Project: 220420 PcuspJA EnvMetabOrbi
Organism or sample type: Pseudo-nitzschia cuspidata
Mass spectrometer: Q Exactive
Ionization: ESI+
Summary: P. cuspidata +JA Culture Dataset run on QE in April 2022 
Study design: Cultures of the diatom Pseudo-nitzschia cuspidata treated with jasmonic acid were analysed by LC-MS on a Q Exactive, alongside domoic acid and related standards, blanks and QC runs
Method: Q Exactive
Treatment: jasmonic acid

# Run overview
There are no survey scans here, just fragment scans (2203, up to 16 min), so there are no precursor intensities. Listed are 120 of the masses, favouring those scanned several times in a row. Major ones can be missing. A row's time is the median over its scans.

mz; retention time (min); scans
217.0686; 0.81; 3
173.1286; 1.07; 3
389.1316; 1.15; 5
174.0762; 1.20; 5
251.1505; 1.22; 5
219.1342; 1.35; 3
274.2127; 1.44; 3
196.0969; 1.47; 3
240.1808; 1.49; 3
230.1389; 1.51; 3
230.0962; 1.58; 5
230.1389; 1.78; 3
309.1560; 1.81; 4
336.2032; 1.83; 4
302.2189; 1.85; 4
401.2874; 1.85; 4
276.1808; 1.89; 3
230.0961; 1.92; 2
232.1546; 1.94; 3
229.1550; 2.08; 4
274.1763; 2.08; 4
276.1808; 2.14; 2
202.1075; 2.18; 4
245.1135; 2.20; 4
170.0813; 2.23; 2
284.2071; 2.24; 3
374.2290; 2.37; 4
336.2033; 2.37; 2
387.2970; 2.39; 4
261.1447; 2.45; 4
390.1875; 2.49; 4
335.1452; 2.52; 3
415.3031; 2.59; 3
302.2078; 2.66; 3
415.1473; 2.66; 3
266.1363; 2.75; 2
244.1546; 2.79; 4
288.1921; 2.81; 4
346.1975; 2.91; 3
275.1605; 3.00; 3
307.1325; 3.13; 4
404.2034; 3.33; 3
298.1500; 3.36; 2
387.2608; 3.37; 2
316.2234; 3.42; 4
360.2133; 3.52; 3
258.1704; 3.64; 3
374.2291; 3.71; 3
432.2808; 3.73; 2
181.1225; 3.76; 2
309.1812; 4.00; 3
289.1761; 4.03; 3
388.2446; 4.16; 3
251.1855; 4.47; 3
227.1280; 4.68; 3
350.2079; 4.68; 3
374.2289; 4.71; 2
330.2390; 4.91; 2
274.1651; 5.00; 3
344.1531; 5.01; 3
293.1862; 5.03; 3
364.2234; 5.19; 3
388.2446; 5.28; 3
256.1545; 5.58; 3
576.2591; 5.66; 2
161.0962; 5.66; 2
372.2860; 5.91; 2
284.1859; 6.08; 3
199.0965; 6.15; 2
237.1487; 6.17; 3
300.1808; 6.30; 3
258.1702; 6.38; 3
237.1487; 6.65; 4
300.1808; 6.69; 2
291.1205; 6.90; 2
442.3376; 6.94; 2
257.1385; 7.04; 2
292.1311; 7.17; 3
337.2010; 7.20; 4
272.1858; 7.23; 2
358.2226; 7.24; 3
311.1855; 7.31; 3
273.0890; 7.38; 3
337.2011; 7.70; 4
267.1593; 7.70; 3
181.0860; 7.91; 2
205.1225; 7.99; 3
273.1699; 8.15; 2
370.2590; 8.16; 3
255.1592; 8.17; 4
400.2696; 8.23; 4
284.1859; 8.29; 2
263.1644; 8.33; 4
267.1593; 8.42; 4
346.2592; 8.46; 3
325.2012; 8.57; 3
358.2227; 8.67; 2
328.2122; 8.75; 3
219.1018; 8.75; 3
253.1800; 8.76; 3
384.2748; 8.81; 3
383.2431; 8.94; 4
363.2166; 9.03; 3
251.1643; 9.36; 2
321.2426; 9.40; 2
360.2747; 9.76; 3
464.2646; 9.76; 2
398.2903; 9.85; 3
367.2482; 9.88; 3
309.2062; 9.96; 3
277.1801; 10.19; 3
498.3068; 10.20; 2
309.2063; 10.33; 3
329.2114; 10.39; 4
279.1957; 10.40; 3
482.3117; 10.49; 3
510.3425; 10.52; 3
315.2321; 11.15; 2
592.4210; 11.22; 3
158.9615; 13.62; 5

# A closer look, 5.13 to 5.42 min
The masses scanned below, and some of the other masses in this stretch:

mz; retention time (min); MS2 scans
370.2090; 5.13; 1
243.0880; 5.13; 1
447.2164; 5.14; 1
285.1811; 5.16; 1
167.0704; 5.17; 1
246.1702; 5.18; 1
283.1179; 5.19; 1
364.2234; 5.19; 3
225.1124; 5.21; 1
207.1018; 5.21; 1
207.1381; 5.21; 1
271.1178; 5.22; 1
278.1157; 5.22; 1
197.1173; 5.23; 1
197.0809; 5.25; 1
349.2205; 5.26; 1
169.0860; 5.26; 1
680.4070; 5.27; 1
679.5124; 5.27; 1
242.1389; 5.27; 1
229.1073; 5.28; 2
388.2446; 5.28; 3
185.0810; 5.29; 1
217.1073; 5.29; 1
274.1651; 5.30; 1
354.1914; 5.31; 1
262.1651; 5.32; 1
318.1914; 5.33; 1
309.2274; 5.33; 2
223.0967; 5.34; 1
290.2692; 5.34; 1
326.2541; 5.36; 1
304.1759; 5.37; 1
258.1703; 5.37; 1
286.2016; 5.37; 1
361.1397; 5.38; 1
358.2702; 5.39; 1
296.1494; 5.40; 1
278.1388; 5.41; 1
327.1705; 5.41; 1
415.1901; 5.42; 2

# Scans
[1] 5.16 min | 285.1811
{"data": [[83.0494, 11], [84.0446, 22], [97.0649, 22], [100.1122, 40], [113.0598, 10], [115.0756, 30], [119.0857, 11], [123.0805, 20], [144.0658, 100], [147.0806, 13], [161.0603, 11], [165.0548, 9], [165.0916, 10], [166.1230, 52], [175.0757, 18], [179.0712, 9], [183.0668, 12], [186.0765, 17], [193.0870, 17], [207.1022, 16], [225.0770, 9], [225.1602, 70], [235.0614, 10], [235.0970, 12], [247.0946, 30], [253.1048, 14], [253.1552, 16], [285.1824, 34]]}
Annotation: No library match. Tentative formulas, best first: C14H25N2O4+ 0.37. Losses from the precursor: CH4O to 253.1552, C2H4O2 to 225.1602. Fragments with one fitting formula: 166.1230 C10H16NO+, 165.0916 C10H13O2+, 144.0658 C6H10NO3+, 119.0857 C9H11+, 115.0756 C6H11O2+, 113.0598 C6H9O2+, 100.1122 C6H14N+, 97.0649 C6H9O+, 84.0446 C4H6NO+, 83.0494 C5H7O+.

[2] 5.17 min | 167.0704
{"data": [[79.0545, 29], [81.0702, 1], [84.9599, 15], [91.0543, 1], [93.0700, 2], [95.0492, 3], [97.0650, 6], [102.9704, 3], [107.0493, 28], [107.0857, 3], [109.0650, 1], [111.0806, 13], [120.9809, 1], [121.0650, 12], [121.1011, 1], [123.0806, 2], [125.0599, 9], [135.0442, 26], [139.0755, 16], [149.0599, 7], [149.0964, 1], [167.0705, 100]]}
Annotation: The ion is C9H11O3+.
Annotated peaks: 79.0545 = C6H7+; 81.0702 = C6H9+; 91.0543 = C7H7+; 93.0700 = C7H9+; 95.0492 = C6H7O+; 97.0650 = C6H9O+; 107.0493 = C7H7O+; 111.0806 = C7H11O+; 121.0650 = C8H9O+; 125.0599 = C7H9O2+; 135.0442 = C8H7O2+; 139.0755 = C8H11O2+; 149.0599 = C9H9O2+; 167.0705 = C9H11O3+ precursor

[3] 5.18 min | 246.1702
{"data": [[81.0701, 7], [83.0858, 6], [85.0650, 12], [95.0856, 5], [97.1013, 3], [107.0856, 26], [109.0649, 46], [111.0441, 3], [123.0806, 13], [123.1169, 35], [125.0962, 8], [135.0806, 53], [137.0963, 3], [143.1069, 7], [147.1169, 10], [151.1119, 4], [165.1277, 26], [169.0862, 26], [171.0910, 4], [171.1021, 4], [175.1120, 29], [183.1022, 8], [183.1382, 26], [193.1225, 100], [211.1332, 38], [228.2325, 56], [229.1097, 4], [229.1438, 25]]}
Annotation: Likely formula C12H20O4 ([M+NH4]+, ion C12H24NO4+).
Annotated peaks: 81.0701 = C6H9+; 83.0858 = C6H11+; 85.0650 = C5H9O+; 95.0856 = C7H11+; 107.0856 = C8H11+; 109.0649 = C7H9O+; 123.1169 = C9H15+; 125.0962 = C8H13O+; 135.0806 = C9H11O+; 143.1069 = C8H15O2+; 147.1169 = C11H15+; 151.1119 = C10H15O+; 165.1277 = C11H17O+; 169.0862 = C9H13O3+; 171.1021 = C9H15O3+; 175.1120 = C12H15O+; 183.1022 = C10H15O3+; 183.1382 = C11H19O2+; 193.1225 = C12H17O2+; 211.1332 = C12H19O3+; 229.1438 = C12H21O4+
Possible structures for C12H20O4 [M+NH4]+ (probability): 0.15 4-hydroxy-3,5-dimethyl-6-[(2S)-4-oxopentan-2-yl]oxan-2-one, CC(=O)CC(C)C1OC(=O)C(C)C(O)C1C; 0.85 not listed

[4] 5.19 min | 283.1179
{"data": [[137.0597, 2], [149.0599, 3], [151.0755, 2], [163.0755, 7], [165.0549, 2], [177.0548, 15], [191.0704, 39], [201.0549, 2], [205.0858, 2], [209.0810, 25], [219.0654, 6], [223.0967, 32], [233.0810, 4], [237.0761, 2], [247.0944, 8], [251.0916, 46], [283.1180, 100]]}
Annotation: Likely formula C14H18O6 ([M+H]+, ion C14H19O6+).
Annotated peaks: 149.0599 = C9H9O2+; 163.0755 = C10H11O2+; 177.0548 = C10H9O3+; 191.0704 = C11H11O3+; 209.0810 = C11H13O4+; 219.0654 = C12H11O4+; 223.0967 = C12H15O4+; 233.0810 = C13H13O4+; 237.0761 = C12H13O5+; 251.0916 = C13H15O5+; 283.1180 = C14H19O6+ precursor

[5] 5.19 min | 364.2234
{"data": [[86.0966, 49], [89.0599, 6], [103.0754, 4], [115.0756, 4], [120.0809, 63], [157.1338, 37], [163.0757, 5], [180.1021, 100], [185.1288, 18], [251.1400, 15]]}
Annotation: Likely formula C19H29N3O4 ([M+H]+, ion C19H30N3O4+).
Annotated peaks: 86.0966 = C5H12N+; 115.0756 = C6H11O2+; 120.0809 = C8H10N+; 157.1338 = C8H17N2O+; 163.0757 = C10H11O2+; 180.1021 = C10H14NO2+; 185.1288 = C9H17N2O2+; 251.1400 = C13H19N2O3+
Possible structures for C19H29N3O4 [M+H]+ (probability): 0.14 COC(=O)C(Cc1ccccc1)NC(=O)C(C)NC(=O)C(N)CC(C)C (in silico); 0.04 COC(=O)C(Cc1ccccc1)NC(=O)C(CC(C)C)NC(=O)C(C)N (in silico); 0.82 not listed

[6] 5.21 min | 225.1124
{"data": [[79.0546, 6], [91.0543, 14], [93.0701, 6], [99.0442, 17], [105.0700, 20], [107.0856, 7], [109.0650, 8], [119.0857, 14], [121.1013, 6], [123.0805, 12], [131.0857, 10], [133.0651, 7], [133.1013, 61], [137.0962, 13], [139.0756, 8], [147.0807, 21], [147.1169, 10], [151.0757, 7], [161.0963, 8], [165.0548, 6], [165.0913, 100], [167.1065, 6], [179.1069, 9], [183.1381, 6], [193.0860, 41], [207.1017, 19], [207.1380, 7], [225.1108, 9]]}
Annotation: The ion is C12H17O4+.
Annotated peaks: 79.0546 = C6H7+; 91.0543 = C7H7+; 93.0701 = C7H9+; 99.0442 = C5H7O2+; 105.0700 = C8H9+; 107.0856 = C8H11+; 109.0650 = C7H9O+; 119.0857 = C9H11+; 131.0857 = C10H11+; 133.0651 = C9H9O+; 137.0962 = C9H13O+; 139.0756 = C8H11O2+; 147.0807 = C10H11O+; 147.1169 = C11H15+; 151.0757 = C9H11O2+; 161.0963 = C11H13O+; 165.0548 = C9H9O3+; 165.0913 = C10H13O2+; 167.1065 = C10H15O2+; 179.1069 = C11H15O2+; 193.0860 = C11H13O3+; 207.1017 = C12H15O3+; 225.1108 = C12H17O4+ precursor

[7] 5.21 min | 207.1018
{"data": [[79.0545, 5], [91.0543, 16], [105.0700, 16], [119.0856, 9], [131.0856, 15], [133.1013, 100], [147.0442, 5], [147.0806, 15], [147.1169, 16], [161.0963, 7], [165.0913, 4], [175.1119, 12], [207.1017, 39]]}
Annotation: The ion is C12H15O3+. Possibly formed in the source.
Annotated peaks: 79.0545 = C6H7+; 91.0543 = C7H7+; 105.0700 = C8H9+; 119.0856 = C9H11+; 131.0856 = C10H11+; 147.0442 = C9H7O2+; 147.0806 = C10H11O+; 161.0963 = C11H13O+; 165.0913 = C10H13O2+; 207.1017 = C12H15O3+ precursor

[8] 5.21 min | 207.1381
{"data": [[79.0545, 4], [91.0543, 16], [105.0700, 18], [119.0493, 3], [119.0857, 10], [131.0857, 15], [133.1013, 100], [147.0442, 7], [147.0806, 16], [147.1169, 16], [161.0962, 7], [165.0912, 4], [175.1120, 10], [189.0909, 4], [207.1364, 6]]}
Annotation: The ion is C13H19O2+.
Annotated peaks: 79.0545 = C6H7+; 91.0543 = C7H7+; 105.0700 = C8H9+; 119.0857 = C9H11+; 131.0857 = C10H11+; 147.0806 = C10H11O+; 147.1169 = C11H15+; 161.0962 = C11H13O+; 175.1120 = C12H15O+; 207.1364 = C13H19O2+ precursor

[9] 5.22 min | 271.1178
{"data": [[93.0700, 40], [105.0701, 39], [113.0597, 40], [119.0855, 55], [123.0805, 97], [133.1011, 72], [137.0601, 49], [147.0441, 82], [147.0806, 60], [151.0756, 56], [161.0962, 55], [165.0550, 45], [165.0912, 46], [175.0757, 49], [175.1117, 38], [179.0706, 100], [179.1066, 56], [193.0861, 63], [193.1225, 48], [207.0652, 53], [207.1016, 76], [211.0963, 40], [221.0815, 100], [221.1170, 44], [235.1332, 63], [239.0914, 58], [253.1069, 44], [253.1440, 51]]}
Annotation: Likely formula C13H18O6 ([M+H]+, ion C13H19O6+).
Annotated peaks: 93.0700 = C7H9+; 105.0701 = C8H9+; 113.0597 = C6H9O2+; 119.0855 = C9H11+; 137.0601 = C8H9O2+; 147.0441 = C9H7O2+; 147.0806 = C10H11O+; 151.0756 = C9H11O2+; 161.0962 = C11H13O+; 165.0550 = C9H9O3+; 165.0912 = C10H13O2+; 175.0757 = C11H11O2+; 175.1117 = C12H15O+; 179.0706 = C10H11O3+; 179.1066 = C11H15O2+; 193.0861 = C11H13O3+; 193.1225 = C12H17O2+; 207.0652 = C11H11O4+; 207.1016 = C12H15O3+; 211.0963 = C11H15O4+; 221.0815 = C12H13O4+; 239.0914 = C12H15O5+; 253.1069 = C13H17O5+
Possible structures for C13H18O6 [M+H]+ (probability): 0.09 CC=C1C(OC)OC=C(C(=O)OC)C1CC(=O)OC; 0.05 COC(=O)C1=COC(OC)C2C(C(=O)OC)CCC12 (in silico); 0.03 COC(=O)CC1C(O)=C(O)C=CC1(C)CC(=O)OC; 0.83 not listed

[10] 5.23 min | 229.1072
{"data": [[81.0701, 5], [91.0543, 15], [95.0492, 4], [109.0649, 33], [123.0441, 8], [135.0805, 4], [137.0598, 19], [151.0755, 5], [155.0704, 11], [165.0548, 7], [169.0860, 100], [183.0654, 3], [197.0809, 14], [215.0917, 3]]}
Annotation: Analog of 1-(2-hydroxy-4,6-dimethoxyphenyl)-2-methoxyethan-1-one (COCC(=O)c1c(O)cc(OC)cc1OC); mass difference +2.0157, +H2. That gives C11H16O5 ([M+H]+). Most simply two more hydrogens (a reduced form), position undetermined. The formula is firmer than the structure.
Annotated peaks: 81.0701 = C6H9+; 91.0543 = C7H7+; 95.0492 = C6H7O+; 109.0649 = C7H9O+; 137.0598 = C8H9O2+; 151.0755 = C9H11O2+; 155.0704 = C8H11O3+; 165.0548 = C9H9O3+; 169.0860 = C9H13O3+; 197.0809 = C10H13O4+

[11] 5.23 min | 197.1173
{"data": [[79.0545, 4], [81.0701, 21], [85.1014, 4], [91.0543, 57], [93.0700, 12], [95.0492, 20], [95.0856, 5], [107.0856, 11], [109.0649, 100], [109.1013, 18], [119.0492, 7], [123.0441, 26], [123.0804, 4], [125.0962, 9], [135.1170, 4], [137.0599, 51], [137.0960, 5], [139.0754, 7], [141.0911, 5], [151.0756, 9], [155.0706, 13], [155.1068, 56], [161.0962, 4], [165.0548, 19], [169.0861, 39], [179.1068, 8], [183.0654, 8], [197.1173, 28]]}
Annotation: The ion is C11H17O3+.
Annotated peaks: 79.0545 = C6H7+; 81.0701 = C6H9+; 85.1014 = C6H13+; 91.0543 = C7H7+; 93.0700 = C7H9+; 95.0492 = C6H7O+; 95.0856 = C7H11+; 107.0856 = C8H11+; 109.0649 = C7H9O+; 109.1013 = C8H13+; 119.0492 = C8H7O+; 123.0441 = C7H7O2+; 125.0962 = C8H13O+; 137.0599 = C8H9O2+; 137.0960 = C9H13O+; 139.0754 = C8H11O2+; 141.0911 = C8H13O2+; 151.0756 = C9H11O2+; 155.0706 = C8H11O3+; 155.1068 = C9H15O2+; 169.0861 = C9H13O3+; 179.1068 = C11H15O2+; 197.1173 = C11H17O3+ precursor

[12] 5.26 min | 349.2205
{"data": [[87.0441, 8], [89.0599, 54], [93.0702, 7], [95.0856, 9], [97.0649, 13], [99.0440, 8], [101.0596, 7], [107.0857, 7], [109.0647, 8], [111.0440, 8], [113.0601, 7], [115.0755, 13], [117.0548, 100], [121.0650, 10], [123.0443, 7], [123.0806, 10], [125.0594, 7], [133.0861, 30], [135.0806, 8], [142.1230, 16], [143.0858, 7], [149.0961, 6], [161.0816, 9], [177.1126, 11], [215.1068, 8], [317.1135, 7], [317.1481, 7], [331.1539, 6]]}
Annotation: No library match. No formula scored well. Fragments with one fitting formula: 149.0961 C10H13O+, 143.0858 C11H11+, 142.1230 C8H16NO+, 135.0806 C9H11O+, 125.0594 C7H9O2+, 123.0443 C7H7O2+, 121.0650 C8H9O+, 117.0548 C5H9O3+, 115.0755 C6H11O2+, 113.0601 C6H9O2+, 111.0440 C6H7O2+, 109.0647 C7H9O+, 107.0857 C8H11+, 101.0596 C5H9O2+, 99.0440 C5H7O2+, 97.0649 C6H9O+, 95.0856 C7H11+, 93.0702 C7H9+, 89.0599 C4H9O2+, 87.0441 C4H7O2+.

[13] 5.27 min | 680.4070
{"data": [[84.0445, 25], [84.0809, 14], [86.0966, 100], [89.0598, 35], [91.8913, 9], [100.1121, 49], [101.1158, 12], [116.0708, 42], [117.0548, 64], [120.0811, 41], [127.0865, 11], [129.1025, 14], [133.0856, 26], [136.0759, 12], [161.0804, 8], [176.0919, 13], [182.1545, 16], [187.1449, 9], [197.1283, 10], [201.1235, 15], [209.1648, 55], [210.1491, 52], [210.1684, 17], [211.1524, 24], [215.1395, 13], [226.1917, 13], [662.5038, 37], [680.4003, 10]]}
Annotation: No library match. No formula scored well. Fragments with one fitting formula: 136.0759 C8H10NO+, 129.1025 C6H13N2O+, 127.0865 C6H11N2O+, 120.0811 C8H10N+, 117.0548 C5H9O3+, 116.0708 C5H10NO2+, 100.1121 C6H14N+, 89.0598 C4H9O2+, 86.0966 C5H12N+, 84.0809 C5H10N+, 84.0445 C4H6NO+.

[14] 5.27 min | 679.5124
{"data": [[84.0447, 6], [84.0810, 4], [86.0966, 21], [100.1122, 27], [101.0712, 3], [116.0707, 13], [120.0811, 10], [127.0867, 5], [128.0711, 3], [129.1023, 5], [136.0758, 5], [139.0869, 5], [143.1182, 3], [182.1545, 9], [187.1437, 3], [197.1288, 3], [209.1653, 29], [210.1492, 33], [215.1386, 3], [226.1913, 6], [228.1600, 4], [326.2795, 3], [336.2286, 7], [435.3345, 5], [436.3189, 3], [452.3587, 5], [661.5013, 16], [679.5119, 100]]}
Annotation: Likely formula C36H66N6O6 ([M+H]+, ion C36H67N6O6+).
Annotated peaks: 84.0447 = C4H6NO+; 84.0810 = C5H10N+; 86.0966 = C5H12N+; 100.1122 = C6H14N+; 101.0712 = C4H9N2O+; 116.0707 = C5H10NO2+; 120.0811 = C8H10N+; 127.0867 = C6H11N2O+; 128.0711 = C6H10NO2+; 129.1023 = C6H13N2O+; 136.0758 = C8H10NO+; 139.0869 = C7H11N2O+; 143.1182 = C7H15N2O+; 182.1545 = C11H20NO+; 187.1437 = C9H19N2O2+; 197.1288 = C10H17N2O2+; 209.1653 = C12H21N2O+; 210.1492 = C12H20NO2+; 215.1386 = C10H19N2O3+; 226.1913 = C12H24N3O+; 228.1600 = C12H22NO3+; 336.2286 = C18H30N3O3+; 452.3587 = C24H46N5O3+; 661.5013 = C36H65N6O5+; 679.5119 = C36H67N6O6+ precursor

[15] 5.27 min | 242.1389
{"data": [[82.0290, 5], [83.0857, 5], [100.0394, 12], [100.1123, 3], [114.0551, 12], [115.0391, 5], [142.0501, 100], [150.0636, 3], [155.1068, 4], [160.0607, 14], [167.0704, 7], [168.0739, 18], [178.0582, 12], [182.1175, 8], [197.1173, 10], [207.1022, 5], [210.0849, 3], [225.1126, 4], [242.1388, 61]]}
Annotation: Likely formula C12H19NO4 ([M+H]+, ion C12H20NO4+).
Annotated peaks: 82.0290 = C4H4NO+; 83.0857 = C6H11+; 100.0394 = C4H6NO2+; 114.0551 = C5H8NO2+; 115.0391 = C5H7O3+; 142.0501 = C6H8NO3+; 155.1068 = C9H15O2+; 160.0607 = C6H10NO4+; 167.0704 = C9H11O3+; 182.1175 = C10H16NO2+; 197.1173 = C11H17O3+; 207.1022 = C12H15O3+; 225.1126 = C12H17O4+; 242.1388 = C12H20NO4+ precursor

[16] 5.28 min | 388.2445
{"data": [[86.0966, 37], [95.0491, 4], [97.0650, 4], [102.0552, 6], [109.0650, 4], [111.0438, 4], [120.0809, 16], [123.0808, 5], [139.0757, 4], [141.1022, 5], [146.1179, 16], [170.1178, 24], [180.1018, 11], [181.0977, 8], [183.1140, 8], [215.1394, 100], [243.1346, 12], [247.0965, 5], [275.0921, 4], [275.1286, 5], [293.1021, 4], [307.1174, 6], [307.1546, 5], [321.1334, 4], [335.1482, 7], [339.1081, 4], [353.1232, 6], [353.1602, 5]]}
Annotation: Likely formula C18H33N3O6 ([M+H]+, ion C18H34N3O6+). Likely class: Polypeptides.
Annotated peaks: 86.0966 = C5H12N+; 95.0491 = C6H7O+; 97.0650 = C6H9O+; 102.0552 = C4H8NO2+; 111.0438 = C6H7O2+; 120.0809 = C8H10N+; 139.0757 = C8H11O2+; 141.1022 = C7H13N2O+; 146.1179 = C7H16NO2+; 170.1178 = C9H16NO2+; 180.1018 = C10H14NO2+; 181.0977 = C9H13N2O2+; 183.1140 = C9H15N2O2+; 215.1394 = C10H19N2O3+; 243.1346 = C11H19N2O4+

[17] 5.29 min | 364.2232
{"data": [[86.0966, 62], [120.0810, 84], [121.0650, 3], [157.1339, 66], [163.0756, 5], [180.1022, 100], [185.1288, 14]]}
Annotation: Likely formula C19H29N3O4 ([M+H]+, ion C19H30N3O4+).
Annotated peaks: 86.0966 = C5H12N+; 120.0810 = C8H10N+; 157.1339 = C8H17N2O+; 163.0756 = C10H11O2+; 180.1022 = C10H14NO2+; 185.1288 = C9H17N2O2+
Possible structures for C19H29N3O4 [M+H]+ (probability): 0.14 COC(=O)C(Cc1ccccc1)NC(=O)C(C)NC(=O)C(N)CC(C)C (in silico); 0.04 COC(=O)C(Cc1ccccc1)NC(=O)C(CC(C)C)NC(=O)C(C)N (in silico); 0.82 not listed

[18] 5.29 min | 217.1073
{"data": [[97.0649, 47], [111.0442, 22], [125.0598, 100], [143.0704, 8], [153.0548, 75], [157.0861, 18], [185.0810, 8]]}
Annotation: Likely formula C10H16O5 ([M+H]+, ion C10H17O5+).
Annotated peaks: 97.0649 = C6H9O+; 111.0442 = C6H7O2+; 125.0598 = C7H9O2+; 143.0704 = C7H11O3+; 153.0548 = C8H9O3+; 157.0861 = C8H13O3+; 185.0810 = C9H13O4+
Possible structures for C10H16O5 [M+H]+ (probability): 0.06 dimethyl 4-oxooctanedioate, COC(=O)CCCC(=O)CCC(=O)OC; 0.04 dimethyl 3-acetylhexanedioate, COC(=O)CCC(CC(=O)OC)C(C)=O; 0.90 not listed

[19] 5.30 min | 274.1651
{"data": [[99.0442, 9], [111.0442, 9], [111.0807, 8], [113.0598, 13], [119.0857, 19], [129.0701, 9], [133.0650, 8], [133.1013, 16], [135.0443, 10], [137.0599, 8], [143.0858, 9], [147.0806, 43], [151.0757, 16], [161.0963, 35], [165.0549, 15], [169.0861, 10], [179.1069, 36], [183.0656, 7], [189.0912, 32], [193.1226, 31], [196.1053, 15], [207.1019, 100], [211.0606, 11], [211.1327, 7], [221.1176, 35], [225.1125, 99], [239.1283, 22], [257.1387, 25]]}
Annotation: The ion is C13H24NO5+.
Annotated peaks: 99.0442 = C5H7O2+; 111.0442 = C6H7O2+; 111.0807 = C7H11O+; 113.0598 = C6H9O2+; 119.0857 = C9H11+; 129.0701 = C10H9+; 133.0650 = C9H9O+; 135.0443 = C8H7O2+; 137.0599 = C8H9O2+; 143.0858 = C11H11+; 147.0806 = C10H11O+; 161.0963 = C11H13O+; 169.0861 = C9H13O3+; 179.1069 = C11H15O2+; 189.0912 = C12H13O2+; 193.1226 = C12H17O2+; 207.1019 = C12H15O3+; 211.1327 = C12H19O3+; 221.1176 = C13H17O3+; 225.1125 = C12H17O4+; 239.1283 = C13H19O4+; 257.1387 = C13H21O5+

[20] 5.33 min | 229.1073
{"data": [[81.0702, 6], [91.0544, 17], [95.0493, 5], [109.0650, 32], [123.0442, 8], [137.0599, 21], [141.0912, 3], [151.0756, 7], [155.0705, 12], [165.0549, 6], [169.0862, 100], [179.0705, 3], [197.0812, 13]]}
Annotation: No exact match. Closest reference: 1-(2-hydroxy-4,6-dimethoxyphenyl)-2-methoxyethan-1-one, COCC(=O)c1c(O)cc(OC)cc1OC ([M+H]+ 227.0914), shifted by +2.0157 (+H2). That gives C11H16O5 ([M+H]+). Most simply two more hydrogens (a reduced form), position undetermined. The link is tentative.
Annotated peaks: 81.0702 = C6H9+; 91.0544 = C7H7+; 95.0493 = C6H7O+; 109.0650 = C7H9O+; 137.0599 = C8H9O2+; 141.0912 = C8H13O2+; 151.0756 = C9H11O2+; 155.0705 = C8H11O3+; 165.0549 = C9H9O3+; 169.0862 = C9H13O3+; 197.0812 = C10H13O4+

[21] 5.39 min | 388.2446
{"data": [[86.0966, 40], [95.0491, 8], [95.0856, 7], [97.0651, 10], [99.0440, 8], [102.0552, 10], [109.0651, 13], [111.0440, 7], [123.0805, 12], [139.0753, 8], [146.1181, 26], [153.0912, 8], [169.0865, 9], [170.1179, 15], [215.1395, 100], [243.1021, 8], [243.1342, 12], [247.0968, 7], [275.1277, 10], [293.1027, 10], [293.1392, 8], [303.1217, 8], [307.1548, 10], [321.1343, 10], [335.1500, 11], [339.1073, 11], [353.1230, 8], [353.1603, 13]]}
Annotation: Likely formula C18H33N3O6 ([M+H]+, ion C18H34N3O6+). Likely class: Polypeptides.
Annotated peaks: 86.0966 = C5H12N+; 95.0491 = C6H7O+; 95.0856 = C7H11+; 97.0651 = C6H9O+; 99.0440 = C5H7O2+; 102.0552 = C4H8NO2+; 109.0651 = C7H9O+; 111.0440 = C6H7O2+; 139.0753 = C8H11O2+; 146.1181 = C7H16NO2+; 153.0912 = C9H13O2+; 169.0865 = C9H13O3+; 170.1179 = C9H16NO2+; 215.1395 = C10H19N2O3+; 243.1342 = C11H19N2O4+

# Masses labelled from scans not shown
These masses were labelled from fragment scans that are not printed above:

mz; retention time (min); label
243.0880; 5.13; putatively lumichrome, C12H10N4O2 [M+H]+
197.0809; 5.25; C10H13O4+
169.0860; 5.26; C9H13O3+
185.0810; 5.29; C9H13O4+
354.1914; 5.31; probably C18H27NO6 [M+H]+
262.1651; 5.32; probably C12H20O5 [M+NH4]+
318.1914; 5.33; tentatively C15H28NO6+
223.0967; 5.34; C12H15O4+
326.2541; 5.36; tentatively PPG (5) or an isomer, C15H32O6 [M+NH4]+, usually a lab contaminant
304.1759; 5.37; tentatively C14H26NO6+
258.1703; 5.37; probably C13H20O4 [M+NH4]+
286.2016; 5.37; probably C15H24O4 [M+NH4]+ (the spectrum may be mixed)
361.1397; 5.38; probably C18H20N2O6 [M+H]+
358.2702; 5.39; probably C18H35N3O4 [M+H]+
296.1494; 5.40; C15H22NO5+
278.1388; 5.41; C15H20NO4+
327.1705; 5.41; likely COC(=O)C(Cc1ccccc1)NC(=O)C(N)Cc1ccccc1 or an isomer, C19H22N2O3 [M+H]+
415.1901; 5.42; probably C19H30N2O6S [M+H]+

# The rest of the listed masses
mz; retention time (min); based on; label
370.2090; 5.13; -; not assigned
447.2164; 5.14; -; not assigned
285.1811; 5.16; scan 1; not assigned
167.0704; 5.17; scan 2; C9H11O3+
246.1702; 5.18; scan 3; probably C12H20O4 [M+NH4]+
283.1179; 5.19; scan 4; probably C14H18O6 [M+H]+
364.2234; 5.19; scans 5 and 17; probably C19H29N3O4 [M+H]+
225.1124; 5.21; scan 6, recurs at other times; C12H17O4+ (perhaps background, or a peak's tail)
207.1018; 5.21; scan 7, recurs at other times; C12H15O3+ (perhaps background, or a peak's tail)
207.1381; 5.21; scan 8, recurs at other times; C13H19O2+ (perhaps background, or a peak's tail)
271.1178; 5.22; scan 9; probably C13H18O6 [M+H]+
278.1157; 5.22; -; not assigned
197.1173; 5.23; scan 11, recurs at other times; C11H17O3+ (perhaps background, or a peak's tail)
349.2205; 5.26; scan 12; not assigned
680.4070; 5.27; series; likely an ethoxylated polymer, one of a series 44.026 Da apart in neutral mass
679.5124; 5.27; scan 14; probably C36H66N6O6 [M+H]+
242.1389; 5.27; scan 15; probably C12H19NO4 [M+H]+
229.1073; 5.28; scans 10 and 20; probably C11H16O5 [M+H]+
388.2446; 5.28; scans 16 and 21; probably C18H33N3O6 [M+H]+
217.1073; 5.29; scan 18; probably C10H16O5 [M+H]+
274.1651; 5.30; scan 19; C13H24NO5+
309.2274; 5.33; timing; probably [M+H]+ of the molecule that gives 326.2541 (tentatively PPG (5) or an isomer), usually a lab contaminant
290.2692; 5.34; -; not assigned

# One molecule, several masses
- At 5.36 min, 2 masses probably come from one molecule, tentatively PPG (5) or an isomer (C15H32O6), usually a lab contaminant: 326.2541 [M+NH4]+ and 309.2274 [M+H]+.